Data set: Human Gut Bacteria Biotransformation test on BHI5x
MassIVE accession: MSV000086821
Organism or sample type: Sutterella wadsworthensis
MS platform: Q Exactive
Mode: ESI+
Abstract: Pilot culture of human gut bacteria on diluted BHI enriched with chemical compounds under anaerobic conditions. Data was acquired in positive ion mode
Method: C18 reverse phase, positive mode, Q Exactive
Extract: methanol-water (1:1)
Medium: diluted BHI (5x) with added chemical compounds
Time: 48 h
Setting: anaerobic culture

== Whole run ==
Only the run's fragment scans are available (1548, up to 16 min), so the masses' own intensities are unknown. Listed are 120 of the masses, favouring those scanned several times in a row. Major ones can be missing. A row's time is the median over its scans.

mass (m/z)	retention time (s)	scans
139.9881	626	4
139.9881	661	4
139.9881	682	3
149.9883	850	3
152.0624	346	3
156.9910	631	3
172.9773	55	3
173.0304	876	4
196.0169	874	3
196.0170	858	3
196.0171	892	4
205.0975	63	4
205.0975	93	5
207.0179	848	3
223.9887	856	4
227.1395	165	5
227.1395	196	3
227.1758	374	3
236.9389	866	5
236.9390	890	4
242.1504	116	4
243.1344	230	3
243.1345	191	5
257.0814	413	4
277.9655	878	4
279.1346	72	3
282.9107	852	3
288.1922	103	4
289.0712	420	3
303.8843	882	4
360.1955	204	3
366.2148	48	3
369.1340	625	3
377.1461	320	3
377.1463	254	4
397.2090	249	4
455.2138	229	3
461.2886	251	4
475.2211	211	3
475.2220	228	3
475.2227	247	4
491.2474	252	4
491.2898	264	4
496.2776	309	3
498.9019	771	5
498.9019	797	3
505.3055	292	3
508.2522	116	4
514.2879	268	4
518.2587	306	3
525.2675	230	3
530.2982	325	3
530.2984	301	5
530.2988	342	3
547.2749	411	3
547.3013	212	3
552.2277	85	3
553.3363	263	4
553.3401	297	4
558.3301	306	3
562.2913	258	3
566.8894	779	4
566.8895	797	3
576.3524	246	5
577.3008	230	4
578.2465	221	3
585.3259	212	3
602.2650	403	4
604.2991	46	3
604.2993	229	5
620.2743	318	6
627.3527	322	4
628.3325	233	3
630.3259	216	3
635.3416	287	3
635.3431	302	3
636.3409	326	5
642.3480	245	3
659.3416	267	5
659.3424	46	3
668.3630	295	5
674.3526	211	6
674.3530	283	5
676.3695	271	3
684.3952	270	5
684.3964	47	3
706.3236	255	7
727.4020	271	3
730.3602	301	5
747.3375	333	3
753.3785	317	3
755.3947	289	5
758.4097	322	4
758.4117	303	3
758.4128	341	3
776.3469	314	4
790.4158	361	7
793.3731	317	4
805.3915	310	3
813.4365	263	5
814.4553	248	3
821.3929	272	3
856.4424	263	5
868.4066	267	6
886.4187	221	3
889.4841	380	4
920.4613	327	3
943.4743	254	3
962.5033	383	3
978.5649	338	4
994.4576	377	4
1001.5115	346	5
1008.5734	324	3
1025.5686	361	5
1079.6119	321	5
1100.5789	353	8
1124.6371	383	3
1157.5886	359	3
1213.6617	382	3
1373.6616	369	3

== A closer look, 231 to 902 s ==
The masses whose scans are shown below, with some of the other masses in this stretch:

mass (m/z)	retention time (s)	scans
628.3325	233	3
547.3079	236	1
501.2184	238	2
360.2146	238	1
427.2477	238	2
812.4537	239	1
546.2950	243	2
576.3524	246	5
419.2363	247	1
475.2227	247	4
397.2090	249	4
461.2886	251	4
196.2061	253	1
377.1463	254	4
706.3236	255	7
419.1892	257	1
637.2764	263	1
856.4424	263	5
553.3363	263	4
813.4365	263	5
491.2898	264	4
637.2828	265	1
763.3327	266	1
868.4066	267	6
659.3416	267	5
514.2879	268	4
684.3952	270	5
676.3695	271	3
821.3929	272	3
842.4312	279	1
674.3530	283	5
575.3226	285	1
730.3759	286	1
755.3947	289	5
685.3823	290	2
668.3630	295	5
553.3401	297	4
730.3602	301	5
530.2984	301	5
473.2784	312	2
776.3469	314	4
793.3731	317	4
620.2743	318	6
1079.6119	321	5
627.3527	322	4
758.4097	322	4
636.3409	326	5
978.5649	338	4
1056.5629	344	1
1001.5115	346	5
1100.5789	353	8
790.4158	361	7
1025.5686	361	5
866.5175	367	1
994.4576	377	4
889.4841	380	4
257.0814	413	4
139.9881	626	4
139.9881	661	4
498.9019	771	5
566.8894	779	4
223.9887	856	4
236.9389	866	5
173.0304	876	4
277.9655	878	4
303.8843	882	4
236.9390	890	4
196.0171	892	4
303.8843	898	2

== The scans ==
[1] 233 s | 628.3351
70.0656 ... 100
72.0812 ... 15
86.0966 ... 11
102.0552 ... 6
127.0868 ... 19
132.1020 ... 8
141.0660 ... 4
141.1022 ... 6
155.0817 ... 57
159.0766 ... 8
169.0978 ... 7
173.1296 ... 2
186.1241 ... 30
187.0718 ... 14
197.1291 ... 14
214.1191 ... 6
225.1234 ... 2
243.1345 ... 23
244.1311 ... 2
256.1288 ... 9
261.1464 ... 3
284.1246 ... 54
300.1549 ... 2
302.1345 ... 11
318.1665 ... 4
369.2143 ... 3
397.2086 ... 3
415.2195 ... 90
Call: Small ions: 169.0978 C8H13N2O2+, 159.0766 C6H11N2O3+, 155.0817 C7H11N2O2+, 141.1022 C7H13N2O+, 132.1020 C6H14NO2+, 127.0868 C6H11N2O+, 102.0552 C4H8NO2+, 86.0966 C5H12N+, 72.0812 C4H10N+, 70.0656 C4H8N+. Often a marker: 70.0656 (proline immonium); isomers are possible. Tentative formulas, best first: C32H46N5O8+, score 0.26.

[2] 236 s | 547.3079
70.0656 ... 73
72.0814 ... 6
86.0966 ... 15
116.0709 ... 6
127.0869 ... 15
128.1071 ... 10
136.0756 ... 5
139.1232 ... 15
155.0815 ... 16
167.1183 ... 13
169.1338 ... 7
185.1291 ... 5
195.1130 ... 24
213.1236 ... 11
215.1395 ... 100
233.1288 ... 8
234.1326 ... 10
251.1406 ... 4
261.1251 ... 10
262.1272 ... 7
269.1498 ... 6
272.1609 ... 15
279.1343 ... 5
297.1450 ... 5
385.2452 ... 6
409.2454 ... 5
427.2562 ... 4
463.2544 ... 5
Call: Best ion formula, uncertain: C23H43N6O9+. Another ion of the same compound would help confirm this.
Fragment ions:
70.0656 = C4H8N+
72.0814 = C4H10N+
86.0966 = C5H12N+
116.0709 = C5H10NO2+
127.0869 = C6H11N2O+
128.1071 = C7H14NO+
136.0756 = C8H10NO+
139.1232 = C8H15N2+
155.0815 = C7H11N2O2+
167.1183 = C9H15N2O+
169.1338 = C9H17N2O+
185.1291 = C9H17N2O2+
195.1130 = C10H15N2O2+
213.1236 = C10H17N2O3+
215.1395 = C10H19N2O3+
233.1288 = C13H17N2O2+
269.1498 = C13H21N2O4+
272.1609 = C12H22N3O4+
279.1343 = C14H19N2O4+
297.1450 = C14H21N2O5+
385.2452 = C18H33N4O5+
409.2454 = C20H33N4O5+

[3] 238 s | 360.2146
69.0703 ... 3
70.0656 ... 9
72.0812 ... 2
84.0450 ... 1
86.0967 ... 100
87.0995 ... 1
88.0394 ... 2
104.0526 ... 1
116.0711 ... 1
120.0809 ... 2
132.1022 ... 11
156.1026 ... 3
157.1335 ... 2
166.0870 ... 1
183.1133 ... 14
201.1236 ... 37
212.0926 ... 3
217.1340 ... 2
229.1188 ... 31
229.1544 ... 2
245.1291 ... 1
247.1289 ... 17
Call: Likely formula C16H29N3O6 ([M+H]+, ion C16H30N3O6+).
Fragment ions:
70.0656 = C4H8N+
86.0967 = C5H12N+
132.1022 = C6H14NO2+
183.1133 = C9H15N2O2+
201.1236 = C9H17N2O3+
229.1188 = C10H17N2O4+
247.1289 = C10H19N2O5+
Chance of each structure for C16H29N3O6 [M+H]+:
Ile-Asp-Ile, CCC(C)C(N)C(=O)NC(CC(=O)O)C(=O)NC(C(=O)O)C(C)CC, p=0.13
Leu-Asp-Ile, CCC(C)C(NC(=O)C(CC(=O)O)NC(=O)C(N)CC(C)C)C(=O)O, p=0.08
Ile-Asp-Leu, CCC(C)C(N)C(=O)NC(CC(=O)O)C(=O)NC(CC(C)C)C(=O)O, p=0.06
Leu-Asp-Leu, CC(C)CC(N)C(=O)NC(CC(=O)O)C(=O)NC(CC(C)C)C(=O)O, p=0.06
none of these, p=0.67

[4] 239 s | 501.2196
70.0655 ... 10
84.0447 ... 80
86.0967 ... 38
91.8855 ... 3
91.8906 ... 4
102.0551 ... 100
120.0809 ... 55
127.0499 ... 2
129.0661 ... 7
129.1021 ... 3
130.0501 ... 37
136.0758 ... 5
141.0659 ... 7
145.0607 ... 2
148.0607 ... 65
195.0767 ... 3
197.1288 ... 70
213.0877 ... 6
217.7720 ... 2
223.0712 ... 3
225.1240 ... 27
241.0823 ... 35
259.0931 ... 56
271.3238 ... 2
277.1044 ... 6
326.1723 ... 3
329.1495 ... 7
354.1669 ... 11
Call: Likely formula C21H32N4O10 ([M+H]+, ion C21H33N4O10+).
Fragment ions:
70.0655 = C4H8N+
84.0447 = C4H6NO+
86.0967 = C5H12N+
102.0551 = C4H8NO2+
120.0809 = C8H10N+
129.0661 = C5H9N2O2+
130.0501 = C5H8NO3+
136.0758 = C8H10NO+
141.0659 = C6H9N2O2+
148.0607 = C5H10NO4+
197.1288 = C10H17N2O2+
213.0877 = C9H13N2O4+
225.1240 = C11H17N2O3+
241.0823 = C10H13N2O5+
259.0931 = C10H15N2O6+
277.1044 = C10H17N2O7+
329.1495 = C18H21N2O4+
354.1669 = C16H24N3O6+
Chance of each structure for C21H32N4O10 [M+H]+:
CC(C)CC(NC(=O)C1CCC(=O)N1)C(=O)NC(CCC(=O)O)C(=O)NC(CCC(=O)O)C(=O)O (in silico), p=0.13
CCC(C)C(NC(=O)C1CCC(=O)N1)C(=O)NC(CCC(=O)O)C(=O)NC(CCC(=O)O)C(=O)O (in silico), p=0.05
none of these, p=0.82

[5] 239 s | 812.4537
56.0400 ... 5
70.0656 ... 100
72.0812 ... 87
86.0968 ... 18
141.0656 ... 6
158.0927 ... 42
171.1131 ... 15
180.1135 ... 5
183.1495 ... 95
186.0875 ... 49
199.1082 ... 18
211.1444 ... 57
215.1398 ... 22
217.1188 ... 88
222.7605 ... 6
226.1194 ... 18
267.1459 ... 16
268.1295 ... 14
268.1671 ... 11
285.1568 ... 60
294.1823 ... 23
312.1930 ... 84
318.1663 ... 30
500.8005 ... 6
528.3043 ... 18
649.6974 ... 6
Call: Best ion formula, uncertain: C36H62N9O12+.
Fragment ions:
70.0656 = C4H8N+
72.0812 = C4H10N+
86.0968 = C5H12N+
141.0656 = C6H9N2O2+
158.0927 = C6H12N3O2+
171.1131 = C8H15N2O2+
180.1135 = C9H14N3O+
183.1495 = C10H19N2O+
186.0875 = C7H12N3O3+
199.1082 = C9H15N2O3+
211.1444 = C11H19N2O2+
215.1398 = C10H19N2O3+
217.1188 = C9H17N2O4+
226.1194 = C10H16N3O3+
267.1459 = C12H19N4O3+
268.1295 = C12H18N3O4+
268.1671 = C15H24O4+•
294.1823 = C15H24N3O3+
318.1663 = C13H24N3O6+

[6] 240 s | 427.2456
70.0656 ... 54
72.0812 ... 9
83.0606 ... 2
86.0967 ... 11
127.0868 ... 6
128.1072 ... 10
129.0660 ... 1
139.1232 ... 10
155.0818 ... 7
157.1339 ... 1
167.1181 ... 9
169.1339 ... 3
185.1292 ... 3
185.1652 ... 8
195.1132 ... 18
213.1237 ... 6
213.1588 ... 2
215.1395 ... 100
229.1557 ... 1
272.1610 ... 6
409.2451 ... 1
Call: Small ions: 167.1181 C9H15N2O+, 155.0818 C7H11N2O2+, 139.1232 C8H15N2+, 128.1072 C7H14NO+, 127.0868 C6H11N2O+, 86.0967 C5H12N+, 72.0812 C4H10N+, 70.0656 C4H8N+. Often a marker: 70.0656 (proline immonium); isomers are possible. Tentative formulas, best first: C22H31N6O3+, score 0.09.

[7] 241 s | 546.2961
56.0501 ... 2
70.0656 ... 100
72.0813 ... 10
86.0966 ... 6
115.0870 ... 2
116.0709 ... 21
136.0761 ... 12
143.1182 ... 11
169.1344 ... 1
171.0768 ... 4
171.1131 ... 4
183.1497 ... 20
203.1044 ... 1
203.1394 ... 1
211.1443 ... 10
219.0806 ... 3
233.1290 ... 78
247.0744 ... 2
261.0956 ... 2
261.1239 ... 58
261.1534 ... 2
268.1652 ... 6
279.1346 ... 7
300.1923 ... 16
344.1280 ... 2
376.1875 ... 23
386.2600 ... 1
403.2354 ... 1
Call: Small ions: 143.1182 C7H15N2O+, 136.0761 C8H10NO+, 116.0709 C5H10NO2+, 86.0966 C5H12N+, 72.0813 C4H10N+, 70.0656 C4H8N+. Often a marker: 70.0656 (proline immonium); isomers are possible.

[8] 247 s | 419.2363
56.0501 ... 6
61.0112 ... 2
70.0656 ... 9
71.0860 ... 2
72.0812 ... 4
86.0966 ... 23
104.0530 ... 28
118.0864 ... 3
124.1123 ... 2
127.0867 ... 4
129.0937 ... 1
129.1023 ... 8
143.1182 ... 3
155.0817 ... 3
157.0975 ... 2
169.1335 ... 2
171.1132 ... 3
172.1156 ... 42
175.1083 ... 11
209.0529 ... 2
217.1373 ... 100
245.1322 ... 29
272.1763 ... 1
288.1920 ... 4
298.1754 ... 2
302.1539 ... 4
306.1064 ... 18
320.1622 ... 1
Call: Small ions: 129.1023 C6H13N2O+, 86.0966 C5H12N+, 70.0656 C4H8N+. Often a marker: 86.0966 (leucine or isoleucine immonium); isomers are possible. Tentative formulas, best first: C23H35N2O3S+, score 0.13.

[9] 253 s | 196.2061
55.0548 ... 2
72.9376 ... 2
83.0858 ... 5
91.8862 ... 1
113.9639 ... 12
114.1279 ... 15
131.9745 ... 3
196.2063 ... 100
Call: [M+H]+ of C13H25N, probably N,N-Dicyclohexylmethylamine, CN(C1CCCCC1)C1CCCCC1. Likely class: Organonitrogen compounds.
Fragment ions:
55.0548 = C4H7+
83.0858 = C6H11+
114.1279 = C7H16N+ (C6H10 lost)
196.2063 = precursor
Chance of each structure for C13H25N [M+H]+:
N,N-Dicyclohexylmethylamine, CN(C1CCCCC1)C1CCCCC1, p=0.79
N-hept-6-enylcyclohexanamine, C=CCCCCCNC1CCCCC1, p=0.10
none of these, p=0.11

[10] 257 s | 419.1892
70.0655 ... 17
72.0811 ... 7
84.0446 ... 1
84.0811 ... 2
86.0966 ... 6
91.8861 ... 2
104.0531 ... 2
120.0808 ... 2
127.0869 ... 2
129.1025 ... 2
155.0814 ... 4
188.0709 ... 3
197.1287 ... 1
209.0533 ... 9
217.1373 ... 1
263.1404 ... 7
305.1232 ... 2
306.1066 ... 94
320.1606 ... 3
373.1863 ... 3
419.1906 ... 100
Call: Likely formula C18H28N4O6 ([M+Na]+, ion C18H28N4NaO6+). This scan alone may not settle the call.
Fragment ions:
70.0655 = C4H8N+
72.0811 = C4H10N+
86.0966 = C5H12N+
155.0814 = C7H11N2O2+
209.0533 = C7H10N2NaO4+
306.1066 = C12H17N3NaO5+
419.1906 = precursor

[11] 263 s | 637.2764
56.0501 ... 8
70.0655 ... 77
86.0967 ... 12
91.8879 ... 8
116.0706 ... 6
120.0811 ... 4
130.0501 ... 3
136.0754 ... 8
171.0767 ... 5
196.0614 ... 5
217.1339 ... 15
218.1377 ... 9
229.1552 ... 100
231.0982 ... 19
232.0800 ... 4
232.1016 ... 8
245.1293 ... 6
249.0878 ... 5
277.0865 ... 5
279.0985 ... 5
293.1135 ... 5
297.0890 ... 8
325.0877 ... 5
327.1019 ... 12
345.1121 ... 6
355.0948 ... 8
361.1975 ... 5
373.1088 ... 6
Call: Best ion formula, uncertain: C26H45N4O12S+. Likely class: Carboxylic acids and derivatives.
Fragment ions:
56.0501 = C3H6N+
70.0655 = C4H8N+
86.0967 = C5H12N+
116.0706 = C5H10NO2+
120.0811 = C8H10N+
136.0754 = C8H10NO+
171.0767 = C7H11N2O3+
196.0614 = C9H10NO4+
217.1339 = C13H17N2O+
229.1552 = C11H21N2O3+
231.0982 = C9H15N2O5+
232.0800 = C13H14NOS+
245.1293 = C14H17N2O2+
249.0878 = C12H13N2O4+
279.0985 = C13H15N2O5+
293.1135 = C14H17N2O5+
325.0877 = C10H17N2O10+
361.1975 = C16H29N2O7+
373.1088 = C11H21N2O12+

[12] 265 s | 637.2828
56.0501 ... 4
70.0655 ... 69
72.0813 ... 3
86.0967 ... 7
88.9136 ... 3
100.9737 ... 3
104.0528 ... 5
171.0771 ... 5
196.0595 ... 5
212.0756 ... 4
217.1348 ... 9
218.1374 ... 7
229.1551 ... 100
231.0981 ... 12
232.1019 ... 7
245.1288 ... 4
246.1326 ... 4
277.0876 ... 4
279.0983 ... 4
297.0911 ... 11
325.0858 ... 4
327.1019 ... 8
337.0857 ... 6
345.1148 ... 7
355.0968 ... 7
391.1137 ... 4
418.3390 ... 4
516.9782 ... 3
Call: Small ions: 171.0771 C7H11N2O3+, 86.0967 C5H12N+, 70.0655 C4H8N+. Often a marker: 70.0655 (proline immonium); isomers are possible.

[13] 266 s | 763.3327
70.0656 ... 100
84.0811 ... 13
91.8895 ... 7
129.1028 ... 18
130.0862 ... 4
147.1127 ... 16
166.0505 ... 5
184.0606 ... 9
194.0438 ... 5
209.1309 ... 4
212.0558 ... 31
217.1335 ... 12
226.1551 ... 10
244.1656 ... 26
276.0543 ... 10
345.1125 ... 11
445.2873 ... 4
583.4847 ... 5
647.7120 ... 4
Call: Likely formula C35H50N6O11S ([M+H]+, ion C35H51N6O11S+).
Fragment ions:
70.0656 = C4H8N+
84.0811 = C5H10N+
129.1028 = C6H13N2O+
130.0862 = C6H12NO2+
147.1127 = C6H15N2O2+
166.0505 = C8H8NO3+
184.0606 = C8H10NO4+
212.0558 = C9H10NO5+
217.1335 = C13H17N2O+
226.1551 = C11H20N3O2+
244.1656 = C11H22N3O3+
276.0543 = C10H14NO6S+
445.2873 = C17H41N4O9+

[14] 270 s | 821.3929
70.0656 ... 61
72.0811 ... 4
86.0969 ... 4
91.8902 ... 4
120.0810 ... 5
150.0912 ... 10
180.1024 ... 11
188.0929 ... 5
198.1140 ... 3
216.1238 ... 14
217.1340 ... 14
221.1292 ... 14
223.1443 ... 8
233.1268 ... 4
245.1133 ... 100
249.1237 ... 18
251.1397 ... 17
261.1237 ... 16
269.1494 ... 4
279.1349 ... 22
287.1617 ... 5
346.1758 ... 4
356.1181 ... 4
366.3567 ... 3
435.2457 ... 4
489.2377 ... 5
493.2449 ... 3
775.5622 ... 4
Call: Best ion formula, uncertain: C38H57N6O14+.
Fragment ions:
70.0656 = C4H8N+
72.0811 = C4H10N+
120.0810 = C8H10N+
150.0912 = C9H12NO+
180.1024 = C10H14NO2+
217.1340 = C13H17N2O+
221.1292 = C12H17N2O2+
223.1443 = C12H19N2O2+
245.1133 = C10H17N2O5+
249.1237 = C13H17N2O3+
251.1397 = C13H19N2O3+
261.1237 = C14H17N2O3+
269.1494 = C13H21N2O4+
287.1617 = C14H19N6O+
346.1758 = C18H24N3O4+

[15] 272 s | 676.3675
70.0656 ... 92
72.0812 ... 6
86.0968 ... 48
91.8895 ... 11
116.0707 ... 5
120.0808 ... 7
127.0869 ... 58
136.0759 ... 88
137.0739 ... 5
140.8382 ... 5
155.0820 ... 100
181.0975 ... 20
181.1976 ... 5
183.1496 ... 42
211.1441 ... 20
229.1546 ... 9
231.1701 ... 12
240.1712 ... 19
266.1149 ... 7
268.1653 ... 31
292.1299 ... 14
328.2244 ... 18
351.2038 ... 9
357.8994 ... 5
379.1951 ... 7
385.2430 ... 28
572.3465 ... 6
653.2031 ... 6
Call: Likely formula C32H49N7O9 ([M+H]+, ion C32H50N7O9+).
Fragment ions:
70.0656 = C4H8N+
72.0812 = C4H10N+
86.0968 = C5H12N+
116.0707 = C5H10NO2+
120.0808 = C8H10N+
127.0869 = C6H11N2O+
136.0759 = C8H10NO+
155.0820 = C7H11N2O2+
181.0975 = C9H13N2O2+
183.1496 = C10H19N2O+
211.1441 = C11H19N2O2+
229.1546 = C11H21N2O3+
231.1701 = C11H23N2O3+
240.1712 = C12H22N3O2+
268.1653 = C13H22N3O3+
292.1299 = C14H18N3O4+
351.2038 = C17H27N4O4+
379.1951 = C13H27N6O7+
385.2430 = C17H37O9+
572.3465 = C30H46N5O6+

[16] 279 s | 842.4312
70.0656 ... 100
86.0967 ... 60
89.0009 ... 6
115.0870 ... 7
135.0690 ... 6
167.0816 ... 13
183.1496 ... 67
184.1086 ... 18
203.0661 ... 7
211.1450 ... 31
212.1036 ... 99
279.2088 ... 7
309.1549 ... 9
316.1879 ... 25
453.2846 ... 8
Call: Small ions: 167.0816 C8H11N2O2+, 115.0870 C5H11N2O+, 86.0967 C5H12N+, 70.0656 C4H8N+. Often a marker: 86.0967 (leucine or isoleucine immonium), 70.0656 (proline immonium); isomers are possible.

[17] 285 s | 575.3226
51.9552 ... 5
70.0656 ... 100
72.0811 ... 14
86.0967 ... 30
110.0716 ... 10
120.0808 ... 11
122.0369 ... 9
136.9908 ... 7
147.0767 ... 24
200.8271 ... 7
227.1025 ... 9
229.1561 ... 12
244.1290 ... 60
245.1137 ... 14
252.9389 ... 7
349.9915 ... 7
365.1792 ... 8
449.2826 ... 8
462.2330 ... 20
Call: Small ions: 147.0767 C5H11N2O3+, 120.0808 C8H10N+, 110.0716 C5H8N3+, 86.0967 C5H12N+, 72.0811 C4H10N+, 70.0656 C4H8N+. Often a marker: 86.0967 (leucine or isoleucine immonium), 70.0656 (proline immonium); isomers are possible.

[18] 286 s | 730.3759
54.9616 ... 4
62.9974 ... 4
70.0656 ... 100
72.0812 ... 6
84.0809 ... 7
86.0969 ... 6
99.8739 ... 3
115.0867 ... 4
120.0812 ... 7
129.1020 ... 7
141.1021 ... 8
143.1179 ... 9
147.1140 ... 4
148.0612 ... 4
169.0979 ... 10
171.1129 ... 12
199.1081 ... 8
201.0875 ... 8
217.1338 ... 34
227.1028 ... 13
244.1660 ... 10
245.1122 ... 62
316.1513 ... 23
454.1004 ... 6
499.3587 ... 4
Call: Best ion formula, uncertain: C35H52N7O10+. This scan alone may not settle the call.
Fragment ions:
70.0656 = C4H8N+
72.0812 = C4H10N+
84.0809 = C5H10N+
86.0969 = C5H12N+
120.0812 = C8H10N+
129.1020 = C6H13N2O+
141.1021 = C7H13N2O+
143.1179 = C7H15N2O+
169.0979 = C8H13N2O2+
171.1129 = C8H15N2O2+
199.1081 = C9H15N2O3+
201.0875 = C8H13N2O4+
217.1338 = C13H17N2O+
227.1028 = C10H15N2O4+
244.1660 = C11H22N3O3+
245.1122 = C8H15N5O4+•

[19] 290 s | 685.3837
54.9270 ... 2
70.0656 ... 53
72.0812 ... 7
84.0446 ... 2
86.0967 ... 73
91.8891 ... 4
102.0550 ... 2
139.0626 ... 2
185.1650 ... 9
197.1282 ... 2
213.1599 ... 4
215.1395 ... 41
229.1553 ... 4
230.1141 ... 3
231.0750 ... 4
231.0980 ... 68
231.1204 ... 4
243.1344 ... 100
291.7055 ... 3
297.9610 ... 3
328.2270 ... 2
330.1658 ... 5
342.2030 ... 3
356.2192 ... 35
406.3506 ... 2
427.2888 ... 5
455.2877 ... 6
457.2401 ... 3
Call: Small ions: 86.0967 C5H12N+, 72.0812 C4H10N+, 70.0656 C4H8N+. Often a marker: 86.0967 (leucine or isoleucine immonium), 70.0656 (proline immonium); isomers are possible.

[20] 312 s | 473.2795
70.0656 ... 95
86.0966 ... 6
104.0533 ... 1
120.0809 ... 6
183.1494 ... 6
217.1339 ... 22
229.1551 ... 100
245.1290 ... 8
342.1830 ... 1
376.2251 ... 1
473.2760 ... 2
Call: Small ions: 120.0809 C8H10N+, 86.0966 C5H12N+, 70.0656 C4H8N+. Often a marker: 70.0656 (proline immonium); isomers are possible.

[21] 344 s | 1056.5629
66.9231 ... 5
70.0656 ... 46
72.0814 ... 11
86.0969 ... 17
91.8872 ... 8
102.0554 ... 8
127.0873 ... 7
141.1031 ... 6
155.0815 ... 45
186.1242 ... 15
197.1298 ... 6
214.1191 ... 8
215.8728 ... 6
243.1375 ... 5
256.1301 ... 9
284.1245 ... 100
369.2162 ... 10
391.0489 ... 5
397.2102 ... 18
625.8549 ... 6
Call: Best ion formula, uncertain: C46H78N11O17+.
Fragment ions:
70.0656 = C4H8N+
72.0814 = C4H10N+
86.0969 = C5H12N+
102.0554 = C4H8NO2+
127.0873 = C6H11N2O+
141.1031 = C7H13N2O+
155.0815 = C7H11N2O2+
186.1242 = C8H16N3O2+
214.1191 = C9H16N3O3+
284.1245 = C12H18N3O5+
397.2102 = C19H25N8O2+

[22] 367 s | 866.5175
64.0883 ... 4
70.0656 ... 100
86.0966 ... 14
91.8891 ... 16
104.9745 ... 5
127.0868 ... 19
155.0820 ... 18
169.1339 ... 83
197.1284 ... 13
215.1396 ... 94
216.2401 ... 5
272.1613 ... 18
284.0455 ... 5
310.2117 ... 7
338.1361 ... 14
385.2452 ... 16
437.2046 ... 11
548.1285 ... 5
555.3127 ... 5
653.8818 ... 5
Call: Small ions: 169.1339 C9H17N2O+, 155.0820 C7H11N2O2+, 127.0868 C6H11N2O+, 86.0966 C5H12N+, 70.0656 C4H8N+. Often a marker: 70.0656 (proline immonium); isomers are possible.

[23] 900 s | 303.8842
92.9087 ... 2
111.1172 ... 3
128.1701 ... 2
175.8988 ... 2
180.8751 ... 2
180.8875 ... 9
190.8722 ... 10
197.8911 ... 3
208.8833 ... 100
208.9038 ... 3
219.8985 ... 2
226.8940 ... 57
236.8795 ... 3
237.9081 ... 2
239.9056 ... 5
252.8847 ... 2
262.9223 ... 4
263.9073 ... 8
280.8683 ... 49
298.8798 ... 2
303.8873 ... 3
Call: Likely inorganic or metal-containing ion.

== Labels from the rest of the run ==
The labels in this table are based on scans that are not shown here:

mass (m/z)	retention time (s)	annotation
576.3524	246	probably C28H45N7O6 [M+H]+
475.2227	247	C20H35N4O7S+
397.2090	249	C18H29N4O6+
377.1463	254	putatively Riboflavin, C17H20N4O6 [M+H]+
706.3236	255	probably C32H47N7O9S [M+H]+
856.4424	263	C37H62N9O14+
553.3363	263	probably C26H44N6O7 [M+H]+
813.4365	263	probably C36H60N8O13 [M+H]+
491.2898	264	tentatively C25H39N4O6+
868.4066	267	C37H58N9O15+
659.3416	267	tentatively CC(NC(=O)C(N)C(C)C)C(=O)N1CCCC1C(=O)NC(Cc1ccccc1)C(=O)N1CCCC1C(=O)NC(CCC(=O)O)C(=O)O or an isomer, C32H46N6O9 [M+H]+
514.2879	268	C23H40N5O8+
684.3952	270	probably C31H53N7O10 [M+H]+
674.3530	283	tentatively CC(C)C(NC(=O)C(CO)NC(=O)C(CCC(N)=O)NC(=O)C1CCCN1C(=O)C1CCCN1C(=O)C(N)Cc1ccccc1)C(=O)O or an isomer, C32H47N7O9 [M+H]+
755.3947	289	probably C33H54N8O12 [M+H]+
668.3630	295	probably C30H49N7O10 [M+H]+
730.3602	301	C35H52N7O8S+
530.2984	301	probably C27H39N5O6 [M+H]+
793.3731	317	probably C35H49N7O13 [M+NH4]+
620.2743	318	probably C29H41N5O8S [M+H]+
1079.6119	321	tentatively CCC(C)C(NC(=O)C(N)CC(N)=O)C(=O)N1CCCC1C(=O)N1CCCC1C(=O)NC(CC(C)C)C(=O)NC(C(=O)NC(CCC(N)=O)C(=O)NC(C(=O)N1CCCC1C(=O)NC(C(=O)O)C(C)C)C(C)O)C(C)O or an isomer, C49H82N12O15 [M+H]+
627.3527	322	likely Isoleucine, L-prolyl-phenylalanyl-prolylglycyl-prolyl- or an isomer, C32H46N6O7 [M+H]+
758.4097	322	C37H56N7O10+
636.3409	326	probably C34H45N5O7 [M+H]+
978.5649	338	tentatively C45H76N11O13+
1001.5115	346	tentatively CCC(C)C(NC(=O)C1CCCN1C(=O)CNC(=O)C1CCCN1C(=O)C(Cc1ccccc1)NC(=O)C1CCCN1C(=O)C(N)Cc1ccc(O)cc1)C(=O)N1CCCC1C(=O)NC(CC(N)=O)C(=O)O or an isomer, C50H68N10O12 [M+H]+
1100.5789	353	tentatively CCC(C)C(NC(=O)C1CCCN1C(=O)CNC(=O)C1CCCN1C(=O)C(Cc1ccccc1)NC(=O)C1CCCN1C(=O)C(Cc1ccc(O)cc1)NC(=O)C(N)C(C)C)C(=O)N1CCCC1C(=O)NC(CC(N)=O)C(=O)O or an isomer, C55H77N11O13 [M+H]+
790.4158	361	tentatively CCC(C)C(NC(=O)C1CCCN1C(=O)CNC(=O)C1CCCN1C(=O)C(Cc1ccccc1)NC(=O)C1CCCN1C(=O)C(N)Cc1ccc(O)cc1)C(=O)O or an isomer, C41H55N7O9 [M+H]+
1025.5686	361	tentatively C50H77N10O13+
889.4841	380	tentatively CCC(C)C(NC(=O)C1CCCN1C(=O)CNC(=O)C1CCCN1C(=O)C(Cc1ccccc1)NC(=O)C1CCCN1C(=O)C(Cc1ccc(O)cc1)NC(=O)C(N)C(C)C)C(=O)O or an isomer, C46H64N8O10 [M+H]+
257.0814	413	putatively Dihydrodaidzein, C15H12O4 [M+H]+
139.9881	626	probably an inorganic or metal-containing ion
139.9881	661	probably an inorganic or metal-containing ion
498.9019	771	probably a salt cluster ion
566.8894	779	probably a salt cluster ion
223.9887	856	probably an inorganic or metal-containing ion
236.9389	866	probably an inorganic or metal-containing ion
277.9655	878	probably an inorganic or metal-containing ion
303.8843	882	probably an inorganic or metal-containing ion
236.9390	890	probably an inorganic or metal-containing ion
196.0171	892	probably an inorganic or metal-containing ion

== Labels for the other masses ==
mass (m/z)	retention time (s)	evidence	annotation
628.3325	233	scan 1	no label
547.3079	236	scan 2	tentatively C23H43N6O9+
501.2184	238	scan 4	probably C21H32N4O10 [M+H]+
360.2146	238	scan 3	probably C16H29N3O6 [M+H]+
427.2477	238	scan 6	no label
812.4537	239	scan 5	tentatively C36H62N9O12+
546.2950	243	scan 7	no label
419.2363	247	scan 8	no label
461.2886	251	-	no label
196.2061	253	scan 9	likely N,N-Dicyclohexylmethylamine, C13H25N [M+H]+, usually a lab contaminant
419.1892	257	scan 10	probably C18H28N4O6 [M+Na]+
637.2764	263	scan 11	tentatively C26H45N4O12S+
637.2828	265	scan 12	no label
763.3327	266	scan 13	probably C35H50N6O11S [M+H]+
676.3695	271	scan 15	probably C32H49N7O9 [M+H]+
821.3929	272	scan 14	tentatively C38H57N6O14+
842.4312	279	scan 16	no label
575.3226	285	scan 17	no label
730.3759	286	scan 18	tentatively C35H52N7O10+
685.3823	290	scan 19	no label
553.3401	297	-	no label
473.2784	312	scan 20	no label
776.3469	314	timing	probably [M+H]+ of the molecule that gives 793.3731 (C35H49N7O13)
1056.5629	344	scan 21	tentatively C46H78N11O17+
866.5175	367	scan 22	no label
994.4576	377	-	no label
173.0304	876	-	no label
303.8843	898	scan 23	probably an inorganic or metal-containing ion

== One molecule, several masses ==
- At 317 s, 2 masses probably come from one molecule, C35H49N7O13: 793.3731 [M+NH4]+ and 776.3469 [M+H]+.